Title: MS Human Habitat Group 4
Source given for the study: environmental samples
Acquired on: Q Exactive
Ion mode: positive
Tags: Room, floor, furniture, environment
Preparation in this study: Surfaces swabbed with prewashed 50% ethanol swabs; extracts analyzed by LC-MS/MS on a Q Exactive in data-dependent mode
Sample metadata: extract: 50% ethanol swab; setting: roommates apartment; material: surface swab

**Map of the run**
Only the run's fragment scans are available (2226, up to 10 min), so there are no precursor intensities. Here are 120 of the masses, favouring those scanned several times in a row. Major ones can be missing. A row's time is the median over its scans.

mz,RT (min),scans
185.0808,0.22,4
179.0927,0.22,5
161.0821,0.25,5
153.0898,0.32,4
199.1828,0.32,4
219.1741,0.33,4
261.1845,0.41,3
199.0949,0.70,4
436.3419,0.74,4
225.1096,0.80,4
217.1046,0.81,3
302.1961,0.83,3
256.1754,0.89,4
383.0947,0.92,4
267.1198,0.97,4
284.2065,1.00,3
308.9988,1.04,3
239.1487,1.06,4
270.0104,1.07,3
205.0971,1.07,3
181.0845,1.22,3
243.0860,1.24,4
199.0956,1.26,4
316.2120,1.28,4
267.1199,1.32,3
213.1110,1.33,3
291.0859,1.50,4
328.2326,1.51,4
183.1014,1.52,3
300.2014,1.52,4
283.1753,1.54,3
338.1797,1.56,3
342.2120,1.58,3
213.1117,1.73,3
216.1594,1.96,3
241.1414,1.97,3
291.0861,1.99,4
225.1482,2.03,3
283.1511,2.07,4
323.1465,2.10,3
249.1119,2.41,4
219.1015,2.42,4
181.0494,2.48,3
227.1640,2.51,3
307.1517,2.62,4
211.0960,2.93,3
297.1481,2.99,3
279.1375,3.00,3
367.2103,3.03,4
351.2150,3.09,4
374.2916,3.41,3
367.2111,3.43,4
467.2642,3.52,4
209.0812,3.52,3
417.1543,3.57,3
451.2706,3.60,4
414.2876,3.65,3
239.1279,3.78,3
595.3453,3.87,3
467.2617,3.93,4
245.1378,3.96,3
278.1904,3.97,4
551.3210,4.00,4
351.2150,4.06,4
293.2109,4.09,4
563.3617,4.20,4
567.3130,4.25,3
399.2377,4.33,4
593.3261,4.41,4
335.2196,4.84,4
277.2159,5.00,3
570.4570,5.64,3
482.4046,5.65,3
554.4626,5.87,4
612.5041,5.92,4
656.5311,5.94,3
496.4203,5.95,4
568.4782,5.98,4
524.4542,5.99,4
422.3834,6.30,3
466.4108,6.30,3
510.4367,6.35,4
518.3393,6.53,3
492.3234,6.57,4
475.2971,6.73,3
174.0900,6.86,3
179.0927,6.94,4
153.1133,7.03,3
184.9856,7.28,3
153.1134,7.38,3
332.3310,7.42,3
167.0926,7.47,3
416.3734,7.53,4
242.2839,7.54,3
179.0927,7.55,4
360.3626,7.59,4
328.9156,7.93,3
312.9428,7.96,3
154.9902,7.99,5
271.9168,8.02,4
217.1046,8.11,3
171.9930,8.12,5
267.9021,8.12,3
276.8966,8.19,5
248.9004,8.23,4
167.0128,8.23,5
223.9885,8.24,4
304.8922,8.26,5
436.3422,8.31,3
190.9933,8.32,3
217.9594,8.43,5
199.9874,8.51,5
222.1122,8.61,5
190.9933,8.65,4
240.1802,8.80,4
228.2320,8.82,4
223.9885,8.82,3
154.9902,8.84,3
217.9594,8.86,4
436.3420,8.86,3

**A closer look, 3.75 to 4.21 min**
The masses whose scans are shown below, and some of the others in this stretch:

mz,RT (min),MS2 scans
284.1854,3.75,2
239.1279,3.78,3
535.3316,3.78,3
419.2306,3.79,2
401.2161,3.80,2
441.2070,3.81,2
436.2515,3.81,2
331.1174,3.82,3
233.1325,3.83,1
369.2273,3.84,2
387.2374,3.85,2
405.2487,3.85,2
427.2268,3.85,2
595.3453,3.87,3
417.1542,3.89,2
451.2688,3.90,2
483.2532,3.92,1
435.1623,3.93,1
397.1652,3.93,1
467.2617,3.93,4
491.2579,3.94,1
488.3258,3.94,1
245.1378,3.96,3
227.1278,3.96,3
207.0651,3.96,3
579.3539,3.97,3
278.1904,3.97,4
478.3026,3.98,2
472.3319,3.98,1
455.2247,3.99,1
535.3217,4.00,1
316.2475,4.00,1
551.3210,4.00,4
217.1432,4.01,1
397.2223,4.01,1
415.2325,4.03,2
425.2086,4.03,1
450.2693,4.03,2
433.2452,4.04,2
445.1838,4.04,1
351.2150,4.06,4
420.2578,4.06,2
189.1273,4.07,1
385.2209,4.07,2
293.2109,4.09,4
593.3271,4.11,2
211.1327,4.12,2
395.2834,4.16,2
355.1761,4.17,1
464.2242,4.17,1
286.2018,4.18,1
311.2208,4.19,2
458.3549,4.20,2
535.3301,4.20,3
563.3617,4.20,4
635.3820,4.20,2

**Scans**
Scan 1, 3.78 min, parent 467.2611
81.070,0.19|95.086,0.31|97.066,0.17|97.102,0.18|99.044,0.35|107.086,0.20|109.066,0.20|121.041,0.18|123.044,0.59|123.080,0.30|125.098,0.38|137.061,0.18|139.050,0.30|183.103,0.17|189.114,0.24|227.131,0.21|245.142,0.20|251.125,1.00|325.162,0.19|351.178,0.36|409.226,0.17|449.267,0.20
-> Ion formula probably C23H40NaO8+. This spectrum alone may not be enough to confirm it.

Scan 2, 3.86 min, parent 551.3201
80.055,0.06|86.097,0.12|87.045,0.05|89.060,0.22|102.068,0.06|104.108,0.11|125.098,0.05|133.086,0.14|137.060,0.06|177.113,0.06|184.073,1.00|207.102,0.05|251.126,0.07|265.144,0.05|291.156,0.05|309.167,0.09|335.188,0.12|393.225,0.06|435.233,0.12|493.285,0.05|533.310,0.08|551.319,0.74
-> Small ions: 89.060 C4H9O2+, 87.045 C4H7O2+, 86.097 C5H12N+.

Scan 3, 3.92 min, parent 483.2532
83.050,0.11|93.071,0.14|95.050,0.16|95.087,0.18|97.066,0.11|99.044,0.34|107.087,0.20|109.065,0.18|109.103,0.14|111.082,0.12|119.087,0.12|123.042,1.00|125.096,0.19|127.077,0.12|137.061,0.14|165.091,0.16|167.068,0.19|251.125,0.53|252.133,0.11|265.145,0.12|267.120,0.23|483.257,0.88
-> Small ions: 125.096 C8H13O+, 109.065 C7H9O+, 99.044 C5H7O2+, 95.050 C6H7O+.

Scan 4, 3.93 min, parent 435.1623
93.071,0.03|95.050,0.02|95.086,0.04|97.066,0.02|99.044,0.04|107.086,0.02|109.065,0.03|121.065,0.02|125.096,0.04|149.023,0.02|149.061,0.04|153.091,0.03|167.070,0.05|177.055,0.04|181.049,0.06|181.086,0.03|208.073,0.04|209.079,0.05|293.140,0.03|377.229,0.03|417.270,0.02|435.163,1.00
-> Ion formula probably C20H28NaO9+.
Peaks:
  95.050 = C6H7O+
  95.086 = C7H11+
  99.044 = C5H7O2+
  107.086 = C8H11+
  109.065 = C7H9O+
  121.065 = C8H9O+
  125.096 = C8H13O+
  149.023 = C8H5O3+
  153.091 = C9H13O2+
  167.070 = C9H11O3+
  177.055 = C10H9O3+
  181.049 = C9H9O4+
  181.086 = C10H13O3+
  208.073 = C11H12O4+•
  209.079 = C9H14NaO4+
  293.140 = C16H21O5+
  435.163 = precursor

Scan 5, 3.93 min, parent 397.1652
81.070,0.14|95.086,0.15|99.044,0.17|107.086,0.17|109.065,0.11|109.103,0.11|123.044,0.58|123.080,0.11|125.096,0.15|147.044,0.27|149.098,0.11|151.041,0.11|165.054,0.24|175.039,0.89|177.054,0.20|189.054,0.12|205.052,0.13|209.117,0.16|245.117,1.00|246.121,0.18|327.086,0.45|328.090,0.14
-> Small ions: 125.096 C8H13O+, 123.080 C8H11O+, 123.044 C7H7O2+, 109.065 C7H9O+, 107.086 C8H11+, 99.044 C5H7O2+, 95.086 C7H11+, 81.070 C6H9+. Ranked ion formulas (unconfirmed): C23H25O6+ 0.48.

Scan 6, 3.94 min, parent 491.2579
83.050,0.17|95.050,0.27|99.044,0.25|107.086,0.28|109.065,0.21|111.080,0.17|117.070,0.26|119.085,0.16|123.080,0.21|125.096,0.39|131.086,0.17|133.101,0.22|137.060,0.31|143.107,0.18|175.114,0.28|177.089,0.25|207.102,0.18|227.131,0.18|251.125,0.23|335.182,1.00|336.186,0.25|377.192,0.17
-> Small ions: 143.107 C8H15O2+, 133.101 C10H13+, 131.086 C10H11+, 123.080 C8H11O+, 119.085 C9H11+, 117.070 C9H9+, 111.080 C7H11O+, 109.065 C7H9O+, 107.086 C8H11+, 99.044 C5H7O2+, 95.050 C6H7O+, 83.050 C5H7O+.

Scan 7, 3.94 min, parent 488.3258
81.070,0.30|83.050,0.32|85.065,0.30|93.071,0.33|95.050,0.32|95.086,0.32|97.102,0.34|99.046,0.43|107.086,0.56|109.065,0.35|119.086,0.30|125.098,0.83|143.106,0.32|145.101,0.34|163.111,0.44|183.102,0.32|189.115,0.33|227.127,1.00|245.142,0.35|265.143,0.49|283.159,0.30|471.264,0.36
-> Small ions: 145.101 C11H13+, 119.086 C9H11+, 109.065 C7H9O+, 107.086 C8H11+, 97.102 C7H13+, 95.086 C7H11+, 95.050 C6H7O+, 85.065 C5H9O+, 83.050 C5H7O+, 81.070 C6H9+.

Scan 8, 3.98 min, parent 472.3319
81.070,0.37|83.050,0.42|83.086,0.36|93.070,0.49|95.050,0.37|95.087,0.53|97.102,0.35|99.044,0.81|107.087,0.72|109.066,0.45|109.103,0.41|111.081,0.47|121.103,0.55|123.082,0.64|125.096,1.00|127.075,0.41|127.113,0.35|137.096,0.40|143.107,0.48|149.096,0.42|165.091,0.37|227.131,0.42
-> Small ions: 149.096 C10H13O+, 143.107 C8H15O2+, 137.096 C9H13O+, 127.075 C7H11O2+, 125.096 C8H13O+, 111.081 C7H11O+, 99.044 C5H7O2+, 97.102 C7H13+, 95.050 C6H7O+, 93.070 C7H9+, 83.086 C6H11+, 83.050 C5H7O+, 81.070 C6H9+.

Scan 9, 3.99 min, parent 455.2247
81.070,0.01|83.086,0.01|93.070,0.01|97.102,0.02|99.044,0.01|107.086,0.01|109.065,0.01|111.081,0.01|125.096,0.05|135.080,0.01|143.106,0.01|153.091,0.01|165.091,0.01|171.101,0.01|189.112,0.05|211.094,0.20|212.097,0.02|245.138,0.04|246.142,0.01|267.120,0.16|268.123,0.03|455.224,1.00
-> Ion formula probably C21H36NaO9+.
Peaks:
  83.086 = C6H11+
  97.102 = C7H13+
  107.086 = C8H11+
  125.096 = C8H13O+
  135.080 = C9H11O+
  171.101 = C9H15O3+
  189.112 = C9H17O4+
  211.094 = C9H16NaO4+
  245.138 = C12H21O5+
  267.120 = C12H20NaO5+
  455.224 = precursor

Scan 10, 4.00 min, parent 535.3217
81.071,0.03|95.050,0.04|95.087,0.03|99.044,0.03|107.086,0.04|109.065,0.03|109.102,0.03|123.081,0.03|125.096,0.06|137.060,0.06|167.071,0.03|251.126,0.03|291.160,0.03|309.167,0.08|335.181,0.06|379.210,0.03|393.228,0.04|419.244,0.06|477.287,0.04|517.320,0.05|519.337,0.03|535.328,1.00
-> Small ions: 167.071 C9H11O3+, 125.096 C8H13O+, 123.081 C8H11O+, 109.065 C7H9O+, 107.086 C8H11+, 99.044 C5H7O2+, 95.050 C6H7O+. Ranked ion formulas (unconfirmed): C25H47N2O10+ 0.25.

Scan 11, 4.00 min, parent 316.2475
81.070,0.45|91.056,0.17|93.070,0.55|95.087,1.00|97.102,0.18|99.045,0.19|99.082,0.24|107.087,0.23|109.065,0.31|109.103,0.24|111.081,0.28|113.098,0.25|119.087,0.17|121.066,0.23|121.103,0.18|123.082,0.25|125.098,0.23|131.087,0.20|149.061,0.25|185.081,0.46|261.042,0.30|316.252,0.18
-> Composition C17H34NO4+; not identified further. This scan alone may not settle the call.

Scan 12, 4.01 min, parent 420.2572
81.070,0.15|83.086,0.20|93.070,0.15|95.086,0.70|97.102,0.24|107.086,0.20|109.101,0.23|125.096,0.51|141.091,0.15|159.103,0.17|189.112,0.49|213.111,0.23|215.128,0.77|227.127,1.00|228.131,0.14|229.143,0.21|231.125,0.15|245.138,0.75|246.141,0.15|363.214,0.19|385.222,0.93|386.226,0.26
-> Ion formula probably C20H38NO8+.
Peaks:
  81.070 = C6H9+
  83.086 = C6H11+
  93.070 = C7H9+
  95.086 = C7H11+
  97.102 = C7H13+
  107.086 = C8H11+
  109.101 = C8H13+
  125.096 = C8H13O+
  141.091 = C8H13O2+
  189.112 = C9H17O4+
  213.111 = C11H17O4+
  215.128 = C11H19O4+
  227.127 = C12H19O4+
  229.143 = C12H21O4+
  231.125 = C14H17NO2+•
  245.138 = C12H21O5+
  385.222 = C20H33O7+ loss of H2O + NH3

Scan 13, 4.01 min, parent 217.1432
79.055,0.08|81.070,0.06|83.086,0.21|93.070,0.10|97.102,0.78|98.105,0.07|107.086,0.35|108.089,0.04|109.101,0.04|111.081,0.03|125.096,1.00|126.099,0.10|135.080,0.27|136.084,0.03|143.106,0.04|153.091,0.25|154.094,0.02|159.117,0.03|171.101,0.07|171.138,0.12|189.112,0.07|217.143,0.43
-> Tentatively azelaic acid monoethyl ester, CCOC(=O)CCCCCCCC(=O)O (C11H20O4, [M+H]+).
Peaks:
  79.055 = C6H7+
  81.070 = C6H9+
  83.086 = C6H11+
  93.070 = C7H9+
  97.102 = C7H13+
  107.086 = C8H11+
  125.096 = C8H13O+ loss of C3H8O3
  135.080 = C9H11O+
  143.106 = C8H15O2+ loss of C3H6O2
  153.091 = C9H13O2+
  171.101 = C9H15O3+ loss of C2H6O
  171.138 = C10H19O2+ loss of CH2O2
  189.112 = C9H17O4+ loss of C2H4
  217.143 = precursor
Chance of each structure for C11H20O4 [M+H]+:
  azelaic acid monoethyl ester, CCOC(=O)CCCCCCCC(=O)O: 55%
  Undecanedioic acid, O=C(O)CCCCCCCCCC(=O)O: 3%
  not listed: 42%

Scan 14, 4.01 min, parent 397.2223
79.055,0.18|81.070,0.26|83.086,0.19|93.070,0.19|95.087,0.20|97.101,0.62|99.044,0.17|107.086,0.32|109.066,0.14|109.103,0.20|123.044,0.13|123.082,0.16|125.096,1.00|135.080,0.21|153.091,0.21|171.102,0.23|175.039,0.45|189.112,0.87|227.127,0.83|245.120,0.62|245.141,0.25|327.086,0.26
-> Small ions: 171.102 C9H15O3+, 125.096 C8H13O+, 107.086 C8H11+, 99.044 C5H7O2+, 97.101 C7H13+, 93.070 C7H9+, 83.086 C6H11+, 81.070 C6H9+, 79.055 C6H7+. Ranked ion formulas (unconfirmed): C21H33O7+ 0.44.

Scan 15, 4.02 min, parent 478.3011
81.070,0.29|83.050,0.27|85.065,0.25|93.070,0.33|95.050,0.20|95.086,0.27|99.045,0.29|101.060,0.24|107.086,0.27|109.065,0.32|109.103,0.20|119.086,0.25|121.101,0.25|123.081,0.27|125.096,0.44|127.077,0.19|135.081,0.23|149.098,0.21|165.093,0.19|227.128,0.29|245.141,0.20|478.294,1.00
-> Small ions: 135.081 C9H11O+, 125.096 C8H13O+, 123.081 C8H11O+, 121.101 C9H13+, 119.086 C9H11+, 109.065 C7H9O+, 107.086 C8H11+, 101.060 C5H9O2+, 99.045 C5H7O2+, 95.086 C7H11+, 93.070 C7H9+, 85.065 C5H9O+, 83.050 C5H7O+, 81.070 C6H9+.

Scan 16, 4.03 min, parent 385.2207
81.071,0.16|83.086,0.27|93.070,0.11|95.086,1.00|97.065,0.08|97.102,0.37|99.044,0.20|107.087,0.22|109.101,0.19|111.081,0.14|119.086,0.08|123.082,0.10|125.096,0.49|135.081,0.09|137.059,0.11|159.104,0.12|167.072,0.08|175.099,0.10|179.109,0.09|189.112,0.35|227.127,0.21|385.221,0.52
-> Ion formula probably C20H33O7+. Another ion of the same compound would help confirm this.
Peaks:
  83.086 = C6H11+
  93.070 = C7H9+
  95.086 = C7H11+
  97.065 = C6H9O+
  97.102 = C7H13+
  99.044 = C5H7O2+
  109.101 = C8H13+
  111.081 = C7H11O+
  119.086 = C9H11+
  125.096 = C8H13O+
  135.081 = C9H11O+
  137.059 = C8H9O2+
  189.112 = C9H17O4+
  227.127 = C12H19O4+
  385.221 = precursor

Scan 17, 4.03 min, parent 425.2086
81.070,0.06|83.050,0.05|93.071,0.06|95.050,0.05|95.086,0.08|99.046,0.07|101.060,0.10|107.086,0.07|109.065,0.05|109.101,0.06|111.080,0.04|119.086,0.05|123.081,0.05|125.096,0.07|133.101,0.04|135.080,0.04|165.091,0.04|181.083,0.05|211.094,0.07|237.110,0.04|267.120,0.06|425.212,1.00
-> Small ions: 135.080 C9H11O+, 133.101 C10H13+, 125.096 C8H13O+, 123.081 C8H11O+, 119.086 C9H11+, 111.080 C7H11O+, 109.101 C8H13+, 109.065 C7H9O+, 107.086 C8H11+, 101.060 C5H9O2+, 95.086 C7H11+, 95.050 C6H7O+, 83.050 C5H7O+, 81.070 C6H9+.

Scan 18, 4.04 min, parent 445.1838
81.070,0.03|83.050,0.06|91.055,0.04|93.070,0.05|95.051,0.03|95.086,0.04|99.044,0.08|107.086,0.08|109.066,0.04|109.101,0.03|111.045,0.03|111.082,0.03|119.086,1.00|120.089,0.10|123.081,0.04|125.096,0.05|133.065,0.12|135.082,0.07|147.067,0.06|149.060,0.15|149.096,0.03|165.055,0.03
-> C24H29O8+; most likely C24H28O8 as [M+H]+. No structure assigned.
Peaks:
  83.050 = C5H7O+
  91.055 = C7H7+
  93.070 = C7H9+
  95.086 = C7H11+
  99.044 = C5H7O2+
  107.086 = C8H11+
  119.086 = C9H11+
  123.081 = C8H11O+
  125.096 = C8H13O+
  133.065 = C9H9O+
  149.060 = C9H9O2+

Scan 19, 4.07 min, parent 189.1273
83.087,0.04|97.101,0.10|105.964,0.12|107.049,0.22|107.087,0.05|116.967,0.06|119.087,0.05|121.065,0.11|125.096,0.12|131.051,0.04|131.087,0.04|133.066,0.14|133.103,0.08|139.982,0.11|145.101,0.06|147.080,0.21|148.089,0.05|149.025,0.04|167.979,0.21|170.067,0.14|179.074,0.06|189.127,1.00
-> Ion formula probably C13H17O+. This spectrum alone may not be enough to confirm it.

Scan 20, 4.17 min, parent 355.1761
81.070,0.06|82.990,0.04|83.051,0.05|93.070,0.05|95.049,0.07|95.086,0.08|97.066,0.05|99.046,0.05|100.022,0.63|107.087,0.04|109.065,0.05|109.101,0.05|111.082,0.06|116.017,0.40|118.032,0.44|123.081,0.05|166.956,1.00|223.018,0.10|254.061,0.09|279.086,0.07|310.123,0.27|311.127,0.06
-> Small ions: 109.101 C8H13+, 109.065 C7H9O+, 95.086 C7H11+, 95.049 C6H7O+, 81.070 C6H9+.

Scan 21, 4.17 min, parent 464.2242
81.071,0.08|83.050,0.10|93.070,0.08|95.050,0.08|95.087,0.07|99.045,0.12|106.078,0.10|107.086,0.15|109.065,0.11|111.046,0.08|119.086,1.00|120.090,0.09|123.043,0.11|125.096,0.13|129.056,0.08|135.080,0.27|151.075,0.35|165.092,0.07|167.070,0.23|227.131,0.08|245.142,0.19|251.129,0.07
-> Small ions: 135.080 C9H11O+, 125.096 C8H13O+, 119.086 C9H11+, 109.065 C7H9O+, 107.086 C8H11+, 95.050 C6H7O+, 93.070 C7H9+, 81.071 C6H9+.

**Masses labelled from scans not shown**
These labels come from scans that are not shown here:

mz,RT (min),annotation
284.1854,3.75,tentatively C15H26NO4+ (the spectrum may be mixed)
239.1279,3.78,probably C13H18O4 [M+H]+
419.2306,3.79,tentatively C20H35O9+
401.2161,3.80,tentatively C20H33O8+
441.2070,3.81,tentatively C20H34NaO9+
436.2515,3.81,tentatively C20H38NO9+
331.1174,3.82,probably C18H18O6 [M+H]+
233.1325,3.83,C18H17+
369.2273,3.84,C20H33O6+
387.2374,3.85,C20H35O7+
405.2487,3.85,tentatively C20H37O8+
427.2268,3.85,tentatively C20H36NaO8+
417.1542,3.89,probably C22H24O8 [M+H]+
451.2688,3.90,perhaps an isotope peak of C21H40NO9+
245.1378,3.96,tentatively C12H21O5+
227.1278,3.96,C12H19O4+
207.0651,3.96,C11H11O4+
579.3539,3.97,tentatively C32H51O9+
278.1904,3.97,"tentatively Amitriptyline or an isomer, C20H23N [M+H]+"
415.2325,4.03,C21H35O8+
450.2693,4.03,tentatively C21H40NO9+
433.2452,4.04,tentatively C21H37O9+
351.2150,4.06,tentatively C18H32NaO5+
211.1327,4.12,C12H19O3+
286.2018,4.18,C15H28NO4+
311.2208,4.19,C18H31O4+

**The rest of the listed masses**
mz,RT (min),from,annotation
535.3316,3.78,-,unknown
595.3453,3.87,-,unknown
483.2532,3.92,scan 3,unknown
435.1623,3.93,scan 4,tentatively C20H28NaO9+
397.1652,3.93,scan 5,unknown
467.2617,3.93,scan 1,tentatively C23H40NaO8+
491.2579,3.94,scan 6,unknown
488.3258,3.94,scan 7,unknown
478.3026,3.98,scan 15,unknown
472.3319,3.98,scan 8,unknown
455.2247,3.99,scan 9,tentatively C21H36NaO9+
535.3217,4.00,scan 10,unknown
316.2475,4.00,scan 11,probably C17H34NO4+
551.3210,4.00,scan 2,unknown
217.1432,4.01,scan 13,"tentatively azelaic acid monoethyl ester, C11H20O4 [M+H]+"
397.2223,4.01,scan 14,unknown
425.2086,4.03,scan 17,unknown
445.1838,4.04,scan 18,probably C24H28O8 [M+H]+
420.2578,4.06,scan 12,tentatively C20H38NO8+
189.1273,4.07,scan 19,tentatively C13H17O+
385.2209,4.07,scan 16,tentatively C20H33O7+
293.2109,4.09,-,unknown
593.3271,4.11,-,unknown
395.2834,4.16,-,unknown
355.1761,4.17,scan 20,unknown
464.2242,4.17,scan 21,unknown
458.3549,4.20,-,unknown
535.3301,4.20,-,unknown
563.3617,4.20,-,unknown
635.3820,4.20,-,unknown